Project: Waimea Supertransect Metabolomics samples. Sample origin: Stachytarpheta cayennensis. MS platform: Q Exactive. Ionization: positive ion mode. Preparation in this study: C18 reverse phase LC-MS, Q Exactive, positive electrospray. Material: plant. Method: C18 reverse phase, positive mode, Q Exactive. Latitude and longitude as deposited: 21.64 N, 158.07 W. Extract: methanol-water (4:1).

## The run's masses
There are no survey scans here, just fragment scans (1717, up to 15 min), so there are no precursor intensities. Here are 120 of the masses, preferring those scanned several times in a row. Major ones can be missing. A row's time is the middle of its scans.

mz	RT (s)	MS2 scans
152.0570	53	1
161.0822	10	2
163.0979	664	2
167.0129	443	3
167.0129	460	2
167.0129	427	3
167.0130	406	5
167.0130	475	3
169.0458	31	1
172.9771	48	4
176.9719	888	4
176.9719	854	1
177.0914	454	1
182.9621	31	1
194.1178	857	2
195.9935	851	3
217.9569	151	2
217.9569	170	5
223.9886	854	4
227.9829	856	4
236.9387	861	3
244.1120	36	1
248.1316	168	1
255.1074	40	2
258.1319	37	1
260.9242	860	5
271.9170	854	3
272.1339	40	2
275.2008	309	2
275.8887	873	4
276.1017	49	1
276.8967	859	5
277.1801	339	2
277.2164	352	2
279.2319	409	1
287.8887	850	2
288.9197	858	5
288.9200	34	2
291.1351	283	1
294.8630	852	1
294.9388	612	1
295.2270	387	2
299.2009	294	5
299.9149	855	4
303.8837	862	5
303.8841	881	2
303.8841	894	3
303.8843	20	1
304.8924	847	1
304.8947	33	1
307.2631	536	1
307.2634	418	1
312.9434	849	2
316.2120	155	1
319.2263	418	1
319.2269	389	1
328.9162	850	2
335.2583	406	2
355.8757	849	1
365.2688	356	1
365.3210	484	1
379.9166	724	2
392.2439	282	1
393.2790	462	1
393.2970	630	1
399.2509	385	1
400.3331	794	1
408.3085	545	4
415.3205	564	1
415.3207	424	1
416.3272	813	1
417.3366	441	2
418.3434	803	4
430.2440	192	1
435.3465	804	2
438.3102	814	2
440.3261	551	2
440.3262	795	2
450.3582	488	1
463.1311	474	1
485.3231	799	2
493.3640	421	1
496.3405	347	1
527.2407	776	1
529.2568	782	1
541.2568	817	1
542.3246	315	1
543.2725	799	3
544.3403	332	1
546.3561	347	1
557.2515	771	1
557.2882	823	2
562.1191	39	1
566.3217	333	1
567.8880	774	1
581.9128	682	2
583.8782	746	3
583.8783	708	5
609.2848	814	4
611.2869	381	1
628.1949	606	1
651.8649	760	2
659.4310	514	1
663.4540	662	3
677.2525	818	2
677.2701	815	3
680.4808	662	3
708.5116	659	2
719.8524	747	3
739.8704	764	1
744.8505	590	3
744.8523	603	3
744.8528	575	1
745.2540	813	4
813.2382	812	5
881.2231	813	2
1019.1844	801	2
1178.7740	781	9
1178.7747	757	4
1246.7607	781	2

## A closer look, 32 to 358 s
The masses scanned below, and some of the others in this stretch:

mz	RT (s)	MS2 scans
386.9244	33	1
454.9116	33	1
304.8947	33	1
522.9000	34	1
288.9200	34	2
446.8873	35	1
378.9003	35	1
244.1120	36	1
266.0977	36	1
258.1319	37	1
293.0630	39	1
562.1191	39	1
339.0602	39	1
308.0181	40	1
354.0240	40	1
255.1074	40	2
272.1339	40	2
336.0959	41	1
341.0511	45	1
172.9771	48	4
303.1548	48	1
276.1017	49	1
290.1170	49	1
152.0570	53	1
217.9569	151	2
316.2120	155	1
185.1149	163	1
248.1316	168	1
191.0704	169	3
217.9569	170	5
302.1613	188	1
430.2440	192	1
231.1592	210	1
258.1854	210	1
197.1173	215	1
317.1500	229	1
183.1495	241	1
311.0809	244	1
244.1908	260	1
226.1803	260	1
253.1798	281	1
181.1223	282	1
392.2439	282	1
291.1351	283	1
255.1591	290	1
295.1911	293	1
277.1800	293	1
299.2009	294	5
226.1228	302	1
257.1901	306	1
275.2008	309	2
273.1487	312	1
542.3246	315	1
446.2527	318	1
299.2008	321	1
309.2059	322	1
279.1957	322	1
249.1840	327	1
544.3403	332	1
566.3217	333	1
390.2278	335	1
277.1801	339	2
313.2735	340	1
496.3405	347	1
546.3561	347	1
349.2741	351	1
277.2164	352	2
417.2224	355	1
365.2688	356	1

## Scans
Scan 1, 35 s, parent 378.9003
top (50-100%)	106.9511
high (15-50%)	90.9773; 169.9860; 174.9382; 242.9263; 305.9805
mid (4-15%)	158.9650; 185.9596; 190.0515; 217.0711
Reads as inorganic or metal-containing ion.

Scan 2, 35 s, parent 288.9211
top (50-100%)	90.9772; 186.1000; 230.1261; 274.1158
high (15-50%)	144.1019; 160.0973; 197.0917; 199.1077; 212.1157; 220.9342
Reads as inorganic or metal-containing ion. This scan alone may not settle the call.

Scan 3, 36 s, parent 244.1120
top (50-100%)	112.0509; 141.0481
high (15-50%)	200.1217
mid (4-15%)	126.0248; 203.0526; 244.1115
Likely S-methyl-ergothioneine, CSc1ncc(CC(C(=O)[O-])[N+](C)(C)C)[nH]1 (C10H17N3O2S, [M+H]+).
Peak assignments:
112.0509: C4H6N3O+
126.0248: C5H6N2S+•
141.0481: C6H9N2S+
200.1217: C9H18N3S+ loss of CO2
244.1115: C10H18N3O2S+ precursor
Ranked candidates for C10H17N3O2S [M+H]+:
S-methyl-ergothioneine, CSc1ncc(CC(C(=O)[O-])[N+](C)(C)C)[nH]1 (71%)
other (29%)

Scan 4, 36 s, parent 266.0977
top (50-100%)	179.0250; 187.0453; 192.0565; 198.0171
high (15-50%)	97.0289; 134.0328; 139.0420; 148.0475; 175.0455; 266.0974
Formula: undetermined. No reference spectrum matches.

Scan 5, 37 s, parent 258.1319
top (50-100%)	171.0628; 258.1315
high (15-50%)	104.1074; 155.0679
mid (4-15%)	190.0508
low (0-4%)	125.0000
Ion formula probably C10H21NNaO5+. This ion alone may not settle the call.
Peak assignments:
104.1074: C5H14NO+
155.0679: C6H12NaO3+
171.0628: C6H12NaO4+ loss of C4H9NO
258.1315: C10H21NNaO5+ precursor

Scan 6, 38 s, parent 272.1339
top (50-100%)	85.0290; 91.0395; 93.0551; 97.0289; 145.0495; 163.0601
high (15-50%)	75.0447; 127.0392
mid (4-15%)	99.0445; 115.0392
[M+NH4]+ of C9H18O8; a weak lead is 2-(alpha-galactosyl)glycerol, OCC(CO)OC1OC(CO)C(O)C(O)C1O or something close to it. Class: Glycerolipids.
Peak assignments:
75.0447: C3H7O2+
85.0290: C4H5O2+
91.0395: C3H7O3+
93.0551: C3H9O3+
97.0289: C5H5O2+
99.0445: C5H7O2+
115.0392: C5H7O3+
127.0392: C6H7O3+
145.0495: C6H9O4+
163.0601: C6H11O5+

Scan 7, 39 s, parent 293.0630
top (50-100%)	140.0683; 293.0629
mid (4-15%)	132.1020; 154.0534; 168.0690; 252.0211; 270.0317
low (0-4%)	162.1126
Appears at about the same time as scan 6, and the two masses fit one molecule, C9H18O8, as [M+NH4]+ there and [M+K]+ here. That would make the ion C9H18KO8+.

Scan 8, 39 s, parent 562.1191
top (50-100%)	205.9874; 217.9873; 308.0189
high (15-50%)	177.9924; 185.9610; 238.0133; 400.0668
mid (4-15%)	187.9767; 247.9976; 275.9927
Losses from the precursor: C6H10O5 to 400.0668, C12H20O10 to 238.0133. Formula: undetermined. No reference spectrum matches.

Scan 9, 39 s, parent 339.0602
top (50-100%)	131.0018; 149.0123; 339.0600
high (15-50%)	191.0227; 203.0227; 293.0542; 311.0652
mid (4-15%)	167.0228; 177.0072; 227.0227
Reads as metal adduct ion.

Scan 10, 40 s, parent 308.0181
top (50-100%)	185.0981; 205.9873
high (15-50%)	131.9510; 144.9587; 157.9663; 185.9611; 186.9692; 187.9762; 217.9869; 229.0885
Reads as inorganic or metal-containing ion.

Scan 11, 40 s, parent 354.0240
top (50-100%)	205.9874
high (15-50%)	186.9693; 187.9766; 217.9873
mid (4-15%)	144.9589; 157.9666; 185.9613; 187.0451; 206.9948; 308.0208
Reads as inorganic or metal-containing ion.

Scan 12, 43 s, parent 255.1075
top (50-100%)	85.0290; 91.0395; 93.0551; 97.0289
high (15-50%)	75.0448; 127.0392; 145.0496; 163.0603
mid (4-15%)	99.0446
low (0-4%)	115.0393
Elutes with scan 6, and together they fit one molecule, C9H18O8, as [M+NH4]+ there and [M+H]+ here. Going by this scan only: [M+H]+ of C9H18O8; a weak lead is OCC(O)COC1OC(CO)C(O)C(O)C1O or something close to it.
Peak assignments:
75.0448: C3H7O2+
85.0290: C4H5O2+
91.0395: C3H7O3+
93.0551: C3H9O3+
97.0289: C5H5O2+
99.0446: C5H7O2+
127.0392: C6H7O3+
145.0496: C6H9O4+
163.0603: C6H11O5+ loss of C3H8O3

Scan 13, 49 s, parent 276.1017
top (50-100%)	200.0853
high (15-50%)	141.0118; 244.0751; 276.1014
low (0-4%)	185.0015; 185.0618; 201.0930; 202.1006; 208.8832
Losses from the precursor: CH4O to 244.0751. Ranked ion formulas (unconfirmed): C10H18N3O4S+, score 0.67. The first would be C10H17N3O4S as [M+H]+. If C10H18N3O4S+: fragments: 244.0751 C9H14N3O3S+, 200.0853 C8H14N3OS+, 141.0118 C5H5N2OS+. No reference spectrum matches.

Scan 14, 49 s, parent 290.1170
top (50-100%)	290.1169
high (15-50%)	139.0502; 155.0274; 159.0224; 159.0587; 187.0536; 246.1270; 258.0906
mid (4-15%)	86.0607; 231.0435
Losses from the precursor: CH4O to 258.0906, CO2 to 246.1270, C3H9N to 231.0435. Ranked ion formulas (unconfirmed): C11H20N3O4S+, score 0.72. The first would be C11H19N3O4S as [M+H]+. If C11H20N3O4S+: assigned ions: 258.0906 C10H16N3O3S+, 246.1270 C10H20N3O2S+, 231.0435 C8H11N2O4S+, 187.0536 C7H11N2O2S+, 159.0587 C6H11N2OS+, 159.0224 C5H7N2O2S+, 155.0274 C6H7N2OS+, 139.0502 C6H7N2O2+, 86.0607 C4H8NO+. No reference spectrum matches.

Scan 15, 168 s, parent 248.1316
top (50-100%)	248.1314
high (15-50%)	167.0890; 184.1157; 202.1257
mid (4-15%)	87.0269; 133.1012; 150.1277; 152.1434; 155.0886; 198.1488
Ion C11H22NO3S+, likely [M+H]+ of C11H21NO3S; structure open.
Peak assignments:
87.0269: C4H7S+
133.1012: C10H13+
150.1277: C10H16N+
152.1434: C10H18N+ loss of CH4O3S
155.0886: C9H15S+ loss of C2H7NO3
167.0890: C10H15S+
184.1157: C10H18NS+ loss of CH2O2 + H2O
198.1488: C11H20NO2+ loss of H2OS
202.1257: C10H20NOS+ loss of CH2O2
248.1314: C11H22NO3S+ precursor

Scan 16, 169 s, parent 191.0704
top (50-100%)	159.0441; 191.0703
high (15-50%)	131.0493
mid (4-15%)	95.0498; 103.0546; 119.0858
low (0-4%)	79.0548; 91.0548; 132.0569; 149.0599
Ion formula C11H11O3+; adduct and structure open.
Peak assignments:
95.0498: C6H7O+ loss of C5H4O2
103.0546: C8H7+ loss of C3H4O3
119.0858: C9H11+ loss of C2O3
131.0493: C9H7O+ loss of C2H4O2
159.0441: C10H7O2+ loss of CH4O
191.0703: C11H11O3+ precursor

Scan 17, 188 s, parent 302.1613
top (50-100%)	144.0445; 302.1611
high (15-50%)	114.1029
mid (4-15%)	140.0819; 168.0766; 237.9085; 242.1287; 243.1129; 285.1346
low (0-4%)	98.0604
Ion C15H20N5O2+, likely [M+H]+ of C15H19N5O2; structure open.
Peak assignments:
114.1029: C5H12N3+
140.0819: C6H10N3O+
144.0445: C9H6NO+
168.0766: C7H10N3O2+
242.1287: C14H16N3O+ loss of CH4N2O
243.1129: C14H15N2O2+ loss of CH5N3
285.1346: C15H17N4O2+ loss of NH3
302.1611: C15H20N5O2+ precursor
Ranked candidates for C15H19N5O2 [M+H]+:
N=C(N)NCCCCNC(=O)C(=O)c1c[nH]c2ccccc12 (in silico) (19%)
other (81%)

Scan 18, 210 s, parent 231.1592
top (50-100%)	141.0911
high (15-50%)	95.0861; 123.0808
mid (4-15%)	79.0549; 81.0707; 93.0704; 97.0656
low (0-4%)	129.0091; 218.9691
Ion C12H23O4+, likely [M+H]+ of C12H22O4; structure open.
Peak assignments:
79.0549: C6H7+
81.0707: C6H9+
93.0704: C7H9+
95.0861: C7H11+
97.0656: C6H9O+
123.0808: C8H11O+
141.0911: C8H13O2+ loss of C4H10O2

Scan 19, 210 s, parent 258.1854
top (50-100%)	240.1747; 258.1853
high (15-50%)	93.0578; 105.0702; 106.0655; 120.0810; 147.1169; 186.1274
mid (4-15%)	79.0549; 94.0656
Ion formula C17H24NO+; adduct and structure open.
Peak assignments:
79.0549: C6H7+
93.0578: C6H7N+•
94.0656: C6H8N+
105.0702: C8H9+
106.0655: C7H8N+
120.0810: C8H10N+
147.1169: C11H15+
186.1274: C13H16N+ loss of C4H8O
240.1747: C17H22N+ loss of H2O
258.1853: C17H24NO+ precursor

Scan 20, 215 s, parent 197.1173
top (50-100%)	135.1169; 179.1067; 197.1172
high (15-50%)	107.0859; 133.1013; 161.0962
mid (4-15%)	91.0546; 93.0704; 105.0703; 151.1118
C11H16O3, seen as [M+H]+. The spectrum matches Loliolide, CC1(C)CC(O)CC2(C)OC(=O)C=C12 (MSI level 2).
Peak assignments:
91.0546: C7H7+
93.0704: C7H9+
105.0703: C8H9+ loss of C3H8O3
107.0859: C8H11+ loss of C3H6O3
133.1013: C10H13+ loss of CH2O2 + H2O
135.1169: C10H15+ loss of CH2O3
151.1118: C10H15O+ loss of CH2O2
161.0962: C11H13O+ loss of 2 H2O
179.1067: C11H15O2+ loss of H2O
197.1172: C11H17O3+ precursor

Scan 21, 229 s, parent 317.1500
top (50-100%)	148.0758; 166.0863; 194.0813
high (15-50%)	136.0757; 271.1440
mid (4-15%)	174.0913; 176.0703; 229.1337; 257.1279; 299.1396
Ion C17H21N2O4+, likely [M+H]+ of C17H20N2O4; structure open.
Peak assignments:
136.0757: C8H10NO+
148.0758: C9H10NO+
166.0863: C9H12NO2+
174.0913: C11H12NO+
176.0703: C10H10NO2+
194.0813: C10H12NO3+
229.1337: C14H17N2O+ loss of C3H4O3
271.1440: C16H19N2O2+ loss of CH2O2
299.1396: C17H19N2O3+ loss of H2O
Ranked candidates for C17H20N2O4 [M+H]+:
Cc1c(C=O)[nH]c(Cc2[nH]c(C=O)c(C)c2CCC(=O)O)c1C (in silico) (13%)
Cc1c(C=O)[nH]c(Cc2[nH]c(C=O)c(CCC(=O)O)c2C)c1C (in silico) (3%)
other (84%)

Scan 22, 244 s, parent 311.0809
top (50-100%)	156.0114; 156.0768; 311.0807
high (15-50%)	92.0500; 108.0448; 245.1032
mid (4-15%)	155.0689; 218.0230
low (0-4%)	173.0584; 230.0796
Sulfadimethoxine, C12H14N4O4S, [M+H]+, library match (level 2). SMILES COc1cc(NS(=O)(=O)c2ccc(N)cc2)nc(OC)n1.
Peak assignments:
92.0500: C6H6N+
108.0448: C6H6NO+
156.0114: C6H6NO2S+
156.0768: C6H10N3O2+
218.0230: C6H8N3O4S+ loss of C6H7N
245.1032: C12H13N4O2+ loss of H2O2S
311.0807: C12H15N4O4S+ precursor

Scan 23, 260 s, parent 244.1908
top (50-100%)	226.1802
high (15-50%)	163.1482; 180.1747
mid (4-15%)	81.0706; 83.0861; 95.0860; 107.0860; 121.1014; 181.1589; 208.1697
Ion C13H26NO3+, likely [M+H]+ of C13H25NO3; structure open.
Peak assignments:
81.0706: C6H9+
83.0861: C6H11+
95.0860: C7H11+
107.0860: C8H11+
121.1014: C9H13+
163.1482: C12H19+
180.1747: C12H22N+ loss of CH2O2 + H2O
181.1589: C12H21O+ loss of CH5NO2
208.1697: C13H22NO+ loss of 2 H2O
226.1802: C13H24NO2+ loss of H2O
Ranked candidates for C13H25NO3 [M+H]+:
13-amino-13-oxotridecanoic acid, NC(=O)CCCCCCCCCCCC(=O)O (in silico) (21%)
other (79%)

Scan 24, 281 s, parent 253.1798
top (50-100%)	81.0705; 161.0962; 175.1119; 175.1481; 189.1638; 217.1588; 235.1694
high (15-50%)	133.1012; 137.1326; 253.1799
Ion C15H25O3+, likely [M+H]+ of C15H24O3; structure open.
Peak assignments:
81.0705: C6H9+
133.1012: C10H13+
137.1326: C10H17+
175.1119: C12H15O+
175.1481: C13H19+ loss of C2H6O3
189.1638: C14H21+ loss of CH2O2 + H2O
217.1588: C15H21O+ loss of 2 H2O
235.1694: C15H23O2+ loss of H2O
253.1799: C15H25O3+ precursor

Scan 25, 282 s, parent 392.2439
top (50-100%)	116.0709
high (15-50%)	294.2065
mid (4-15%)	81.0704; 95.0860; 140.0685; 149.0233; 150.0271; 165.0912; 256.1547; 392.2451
Ion formula C22H34NO5+; adduct and structure open.
Peak assignments:
81.0704: C6H9+
95.0860: C7H11+
116.0709: C5H10NO2+
149.0233: C8H5O3+
165.0912: C10H13O2+
256.1547: C13H22NO4+
294.2065: C17H28NO3+ loss of C5H6O2
392.2451: C22H34NO5+ precursor

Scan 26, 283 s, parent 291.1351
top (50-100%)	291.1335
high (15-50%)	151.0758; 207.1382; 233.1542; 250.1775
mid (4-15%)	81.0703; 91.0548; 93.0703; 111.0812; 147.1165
Elutes with scan 24, and the two masses fit one molecule, C15H24O3, as [M+H]+ there and [M+K]+ here. Without that clue: Formula: undetermined. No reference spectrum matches.

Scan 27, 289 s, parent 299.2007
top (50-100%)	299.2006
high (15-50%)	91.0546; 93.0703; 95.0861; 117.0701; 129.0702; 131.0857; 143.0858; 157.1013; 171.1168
Ion formula C20H27O2+; adduct and structure open.
Peak assignments:
91.0546: C7H7+
93.0703: C7H9+
95.0861: C7H11+
117.0701: C9H9+
129.0702: C10H9+
131.0857: C10H11+
143.0858: C11H11+
157.1013: C12H13+
171.1168: C13H15+
299.2006: C20H27O2+ precursor

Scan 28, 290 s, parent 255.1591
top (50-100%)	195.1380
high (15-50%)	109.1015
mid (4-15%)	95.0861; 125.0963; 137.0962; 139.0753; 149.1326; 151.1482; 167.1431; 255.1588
Ion C14H23O4+, likely [M+H]+ of C14H22O4; structure open.
Peak assignments:
95.0861: C7H11+
109.1015: C8H13+
125.0963: C8H13O+
137.0962: C9H13O+
139.0753: C8H11O2+
149.1326: C11H17+
151.1482: C11H19+
167.1431: C11H19O+ loss of C3H4O3
195.1380: C12H19O2+ loss of C2H4O2
255.1588: C14H23O4+ precursor

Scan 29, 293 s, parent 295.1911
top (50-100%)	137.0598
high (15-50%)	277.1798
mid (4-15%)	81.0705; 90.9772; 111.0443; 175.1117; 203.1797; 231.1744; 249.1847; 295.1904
Ion formula C17H27O4+; adduct and structure open.
Peak assignments:
81.0705: C6H9+
111.0443: C6H7O2+
137.0598: C8H9O2+
175.1117: C12H15O+
203.1797: C15H23+ loss of C2H4O4
231.1744: C16H23O+ loss of CH2O2 + H2O
249.1847: C16H25O2+ loss of CH2O2
277.1798: C17H25O3+ loss of H2O
295.1904: C17H27O4+ precursor

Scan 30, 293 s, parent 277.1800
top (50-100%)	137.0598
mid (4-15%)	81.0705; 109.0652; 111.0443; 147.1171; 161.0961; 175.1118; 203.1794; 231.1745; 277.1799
Ion formula C17H25O3+; adduct and structure open.
Peak assignments:
81.0705: C6H9+
109.0652: C7H9O+
111.0443: C6H7O2+
137.0598: C8H9O2+
147.1171: C11H15+
161.0961: C11H13O+
175.1118: C12H15O+
203.1794: C15H23+ loss of C2H2O3
231.1745: C16H23O+ loss of CH2O2
277.1799: C17H25O3+ precursor

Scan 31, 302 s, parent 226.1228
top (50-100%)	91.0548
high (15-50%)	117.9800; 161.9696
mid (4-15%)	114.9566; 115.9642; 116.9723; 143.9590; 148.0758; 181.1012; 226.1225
Ion formula C15H16NO+; adduct and structure open.
Peak assignments:
91.0548: C7H7+
148.0758: C9H10NO+ loss of C6H6
181.1012: C14H13+ loss of CH3NO
226.1225: C15H16NO+ precursor

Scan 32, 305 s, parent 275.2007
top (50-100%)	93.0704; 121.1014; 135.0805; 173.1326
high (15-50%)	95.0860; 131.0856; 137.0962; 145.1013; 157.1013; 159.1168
Ion formula C18H27O2+; adduct and structure open.
Peak assignments:
93.0704: C7H9+
95.0860: C7H11+
121.1014: C9H13+
131.0856: C10H11+
135.0805: C9H11O+
137.0962: C9H13O+
145.1013: C11H13+
157.1013: C12H13+
159.1168: C12H15+
173.1326: C13H17+

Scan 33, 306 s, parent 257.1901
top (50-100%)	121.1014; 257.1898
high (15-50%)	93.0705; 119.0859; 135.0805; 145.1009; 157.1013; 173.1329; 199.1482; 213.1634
Ion formula C18H25O+; adduct and structure open.
Peak assignments:
93.0705: C7H9+
119.0859: C9H11+
121.1014: C9H13+
135.0805: C9H11O+
145.1009: C11H13+
157.1013: C12H13+
173.1329: C13H17+ loss of C5H8O
199.1482: C15H19+ loss of C3H6O
213.1634: C16H21+ loss of C2H4O
257.1898: C18H25O+ precursor

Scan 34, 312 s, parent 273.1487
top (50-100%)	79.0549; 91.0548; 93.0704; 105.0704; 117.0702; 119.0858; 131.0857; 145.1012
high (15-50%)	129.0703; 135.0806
Ion formula C17H21O3+; adduct and structure open.
Peak assignments:
79.0549: C6H7+
91.0548: C7H7+
93.0704: C7H9+
105.0704: C8H9+
117.0702: C9H9+
119.0858: C9H11+
129.0703: C10H9+
131.0857: C10H11+
135.0806: C9H11O+
145.1012: C11H13+

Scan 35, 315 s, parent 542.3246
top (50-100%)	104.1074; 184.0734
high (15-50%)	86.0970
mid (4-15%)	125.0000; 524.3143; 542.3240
Lipid: LPC 20:5 (C28H48NO7P, [M+H]+).
Peak assignments:
86.0970: C5H12N+
104.1074: C5H14NO+
125.0000: C2H6O4P+
184.0734: C5H15NO4P+
524.3143: C28H47NO6P+ loss of H2O
542.3240: C28H49NO7P+ precursor

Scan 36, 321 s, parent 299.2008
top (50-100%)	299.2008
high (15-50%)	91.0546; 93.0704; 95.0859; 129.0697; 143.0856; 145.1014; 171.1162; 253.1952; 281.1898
Ion formula C20H27O2+; adduct and structure open.
Peak assignments:
91.0546: C7H7+
93.0704: C7H9+
95.0859: C7H11+
129.0697: C10H9+
143.0856: C11H11+
145.1014: C11H13+
253.1952: C19H25+ loss of CH2O2
281.1898: C20H25O+ loss of H2O
299.2008: C20H27O2+ precursor

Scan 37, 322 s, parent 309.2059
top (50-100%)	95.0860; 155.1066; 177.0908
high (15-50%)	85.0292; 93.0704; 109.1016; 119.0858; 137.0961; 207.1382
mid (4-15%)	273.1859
Ion formula C18H29O4+; adduct and structure open.
Peak assignments:
85.0292: C4H5O2+
93.0704: C7H9+
95.0860: C7H11+
109.1016: C8H13+
119.0858: C9H11+
137.0961: C9H13O+
155.1066: C9H15O2+
177.0908: C11H13O2+
207.1382: C13H19O2+
273.1859: C18H25O2+ loss of 2 H2O

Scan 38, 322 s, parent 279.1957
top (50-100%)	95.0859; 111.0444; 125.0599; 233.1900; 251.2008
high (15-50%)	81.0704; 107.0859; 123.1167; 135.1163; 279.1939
Ion formula C17H27O3+; adduct and structure open.
Peak assignments:
81.0704: C6H9+
95.0859: C7H11+
107.0859: C8H11+
111.0444: C6H7O2+
123.1167: C9H15+
125.0599: C7H9O2+
135.1163: C10H15+
233.1900: C16H25O+ loss of CH2O2
251.2008: C16H27O2+ loss of CO
279.1939: C17H27O3+ precursor

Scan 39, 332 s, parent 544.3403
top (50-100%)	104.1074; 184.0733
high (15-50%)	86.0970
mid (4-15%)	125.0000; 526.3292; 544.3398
lysophosphatidylcholine; LPC 20:4; C28H50NO7P; [M+H]+.
Peak assignments:
86.0970: C5H12N+
104.1074: C5H14NO+
125.0000: C2H6O4P+
184.0733: C5H15NO4P+
526.3292: C28H49NO6P+ loss of H2O
544.3398: C28H51NO7P+ precursor

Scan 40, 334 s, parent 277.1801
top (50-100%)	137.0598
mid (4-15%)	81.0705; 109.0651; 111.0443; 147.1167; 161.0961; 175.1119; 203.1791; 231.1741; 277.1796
Ion formula C17H25O3+; adduct and structure open.
Peak assignments:
81.0705: C6H9+
109.0651: C7H9O+
111.0443: C6H7O2+
137.0598: C8H9O2+
147.1167: C11H15+
161.0961: C11H13O+
175.1119: C12H15O+
203.1791: C15H23+ loss of C2H2O3
231.1741: C16H23O+ loss of CH2O2
277.1796: C17H25O3+ precursor

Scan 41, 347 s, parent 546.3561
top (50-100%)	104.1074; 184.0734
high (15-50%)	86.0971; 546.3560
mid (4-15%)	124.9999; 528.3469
[M+H]+ of LPC 20:3, C28H52NO7P (rule-based lipid annotation).
Peak assignments:
86.0971: C5H12N+
104.1074: C5H14NO+
124.9999: C2H6O4P+
184.0734: C5H15NO4P+
528.3469: C28H51NO6P+ loss of H2O
546.3560: C28H53NO7P+ precursor

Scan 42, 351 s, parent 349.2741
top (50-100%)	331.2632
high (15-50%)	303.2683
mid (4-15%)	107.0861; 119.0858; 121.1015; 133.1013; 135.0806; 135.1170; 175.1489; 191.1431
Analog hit: FA 18:3 | [M+H-H2O]+ | delta +88.0524 | +C4H8O2. Ion formula C22H37O3+. The scaffold is a hypothesis.
Peak assignments:
107.0861: C8H11+
119.0858: C9H11+
121.1015: C9H13+
133.1013: C10H13+
135.0806: C9H11O+
135.1170: C10H15+
175.1489: C13H19+
331.2632: C22H35O2+ loss of H2O

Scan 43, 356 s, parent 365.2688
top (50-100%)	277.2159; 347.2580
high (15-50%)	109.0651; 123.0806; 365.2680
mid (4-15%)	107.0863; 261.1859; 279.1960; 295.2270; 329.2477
Ion formula C22H37O4+; adduct and structure open.
Peak assignments:
107.0863: C8H11+
109.0651: C7H9O+
123.0806: C8H11O+
261.1859: C17H25O2+
277.2159: C18H29O2+ loss of C4H8O2
279.1960: C17H27O3+ loss of C5H10O
295.2270: C18H31O3+ loss of C4H6O
329.2477: C22H33O2+ loss of 2 H2O
347.2580: C22H35O3+ loss of H2O
365.2680: C22H37O4+ precursor

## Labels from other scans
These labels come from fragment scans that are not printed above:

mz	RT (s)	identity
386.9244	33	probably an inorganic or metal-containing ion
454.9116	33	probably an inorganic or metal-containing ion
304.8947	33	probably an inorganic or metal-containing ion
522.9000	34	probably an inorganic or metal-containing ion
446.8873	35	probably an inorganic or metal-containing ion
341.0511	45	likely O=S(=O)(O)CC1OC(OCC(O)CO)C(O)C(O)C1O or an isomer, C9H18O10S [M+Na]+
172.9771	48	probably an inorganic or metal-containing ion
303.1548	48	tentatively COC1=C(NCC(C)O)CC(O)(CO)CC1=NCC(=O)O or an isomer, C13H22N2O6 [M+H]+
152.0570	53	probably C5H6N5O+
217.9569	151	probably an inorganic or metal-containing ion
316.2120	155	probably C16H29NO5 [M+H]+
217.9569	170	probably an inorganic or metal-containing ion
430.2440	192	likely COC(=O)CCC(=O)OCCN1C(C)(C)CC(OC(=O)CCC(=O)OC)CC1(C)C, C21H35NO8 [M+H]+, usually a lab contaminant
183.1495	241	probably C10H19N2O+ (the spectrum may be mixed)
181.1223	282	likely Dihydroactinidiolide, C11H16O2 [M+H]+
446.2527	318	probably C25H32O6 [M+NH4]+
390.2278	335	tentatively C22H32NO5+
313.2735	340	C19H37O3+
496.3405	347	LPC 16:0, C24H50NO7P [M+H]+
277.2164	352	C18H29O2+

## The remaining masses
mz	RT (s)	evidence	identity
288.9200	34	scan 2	probably an inorganic or metal-containing ion
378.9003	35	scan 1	probably an inorganic or metal-containing ion
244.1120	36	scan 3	likely S-methyl-ergothioneine, C10H17N3O2S [M+H]+
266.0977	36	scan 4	unknown
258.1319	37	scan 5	tentatively C10H21NNaO5+
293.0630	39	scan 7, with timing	probably [M+K]+ of the molecule that gives 255.1074 (tentatively OCC(O)COC1OC(CO)C(O)C(O)C1O or an isomer)
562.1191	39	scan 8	unknown
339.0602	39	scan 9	probably a metal adduct ion
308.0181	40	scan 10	probably an inorganic or metal-containing ion
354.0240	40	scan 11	probably an inorganic or metal-containing ion
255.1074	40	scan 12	tentatively OCC(O)COC1OC(CO)C(O)C(O)C1O or an isomer, C9H18O8 [M+H]+
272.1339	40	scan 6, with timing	tentatively 2-(alpha-galactosyl)glycerol or an isomer, C9H18O8 [M+NH4]+, though it may just be [M+NH4]+ of the molecule that gives 255.1074 (tentatively OCC(O)COC1OC(CO)C(O)C(O)C1O or an isomer)
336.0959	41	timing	probably [M+NH4]+ of the molecule that gives 341.0511 (likely O=S(=O)(O)CC1OC(OCC(O)CO)C(O)C(O)C1O or an isomer)
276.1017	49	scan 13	unknown
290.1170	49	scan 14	unknown
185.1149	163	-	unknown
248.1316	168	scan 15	probably C11H21NO3S [M+H]+
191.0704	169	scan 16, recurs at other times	C11H11O3+ (perhaps background, or a peak's tail)
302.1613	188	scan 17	probably C15H19N5O2 [M+H]+
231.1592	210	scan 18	probably C12H22O4 [M+H]+
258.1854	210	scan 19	C17H24NO+
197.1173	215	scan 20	putatively Loliolide, C11H16O3 [M+H]+
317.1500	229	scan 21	probably C17H20N2O4 [M+H]+
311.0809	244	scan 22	putatively Sulfadimethoxine, C12H14N4O4S [M+H]+, often an added standard
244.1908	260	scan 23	probably C13H25NO3 [M+H]+
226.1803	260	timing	probably [M+H-H2O]+ of the molecule that gives 244.1908 (C13H25NO3)
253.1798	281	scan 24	probably C15H24O3 [M+H]+
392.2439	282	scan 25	C22H34NO5+
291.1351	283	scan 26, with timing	probably [M+K]+ of the molecule that gives 253.1798 (C15H24O3)
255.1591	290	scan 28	probably C14H22O4 [M+H]+
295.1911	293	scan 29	C17H27O4+
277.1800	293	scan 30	C17H25O3+
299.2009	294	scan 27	C20H27O2+
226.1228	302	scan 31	C15H16NO+
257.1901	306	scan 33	C18H25O+
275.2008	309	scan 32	C18H27O2+
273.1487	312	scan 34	C17H21O3+
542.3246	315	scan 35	LPC 20:5, C28H48NO7P [M+H]+
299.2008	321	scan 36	C20H27O2+
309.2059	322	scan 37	C18H29O4+
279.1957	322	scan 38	C17H27O3+
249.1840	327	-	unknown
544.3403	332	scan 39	LPC 20:4, C28H50NO7P [M+H]+
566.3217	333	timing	probably [M+Na]+ of the molecule that gives 544.3403 (LPC 20:4)
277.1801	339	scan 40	C17H25O3+
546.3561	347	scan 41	LPC 20:3, C28H52NO7P [M+H]+
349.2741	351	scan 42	C22H37O3+
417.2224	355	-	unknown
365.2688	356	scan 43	C22H37O4+

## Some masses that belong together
- At 40 s, 2 masses probably come from one molecule, tentatively OCC(O)COC1OC(CO)C(O)C(O)C1O or an isomer (C9H18O8): 255.1074 [M+H]+ and 293.0630 [M+K]+.
- At 45 s, 2 masses probably come from one molecule, likely O=S(=O)(O)CC1OC(OCC(O)CO)C(O)C(O)C1O or an isomer (C9H18O10S): 341.0511 [M+Na]+ and 336.0959 [M+NH4]+.
- At 260 s, 2 masses probably come from one molecule, C13H25NO3: 244.1908 [M+H]+ and 226.1803 [M+H-H2O]+.
- At 281 s, 2 masses probably come from one molecule, C15H24O3: 253.1798 [M+H]+ and 291.1351 [M+K]+.
- At 332 s, 2 masses probably come from one molecule, LPC 20:4 (C28H50NO7P): 544.3403 [M+H]+ and 566.3217 [M+Na]+.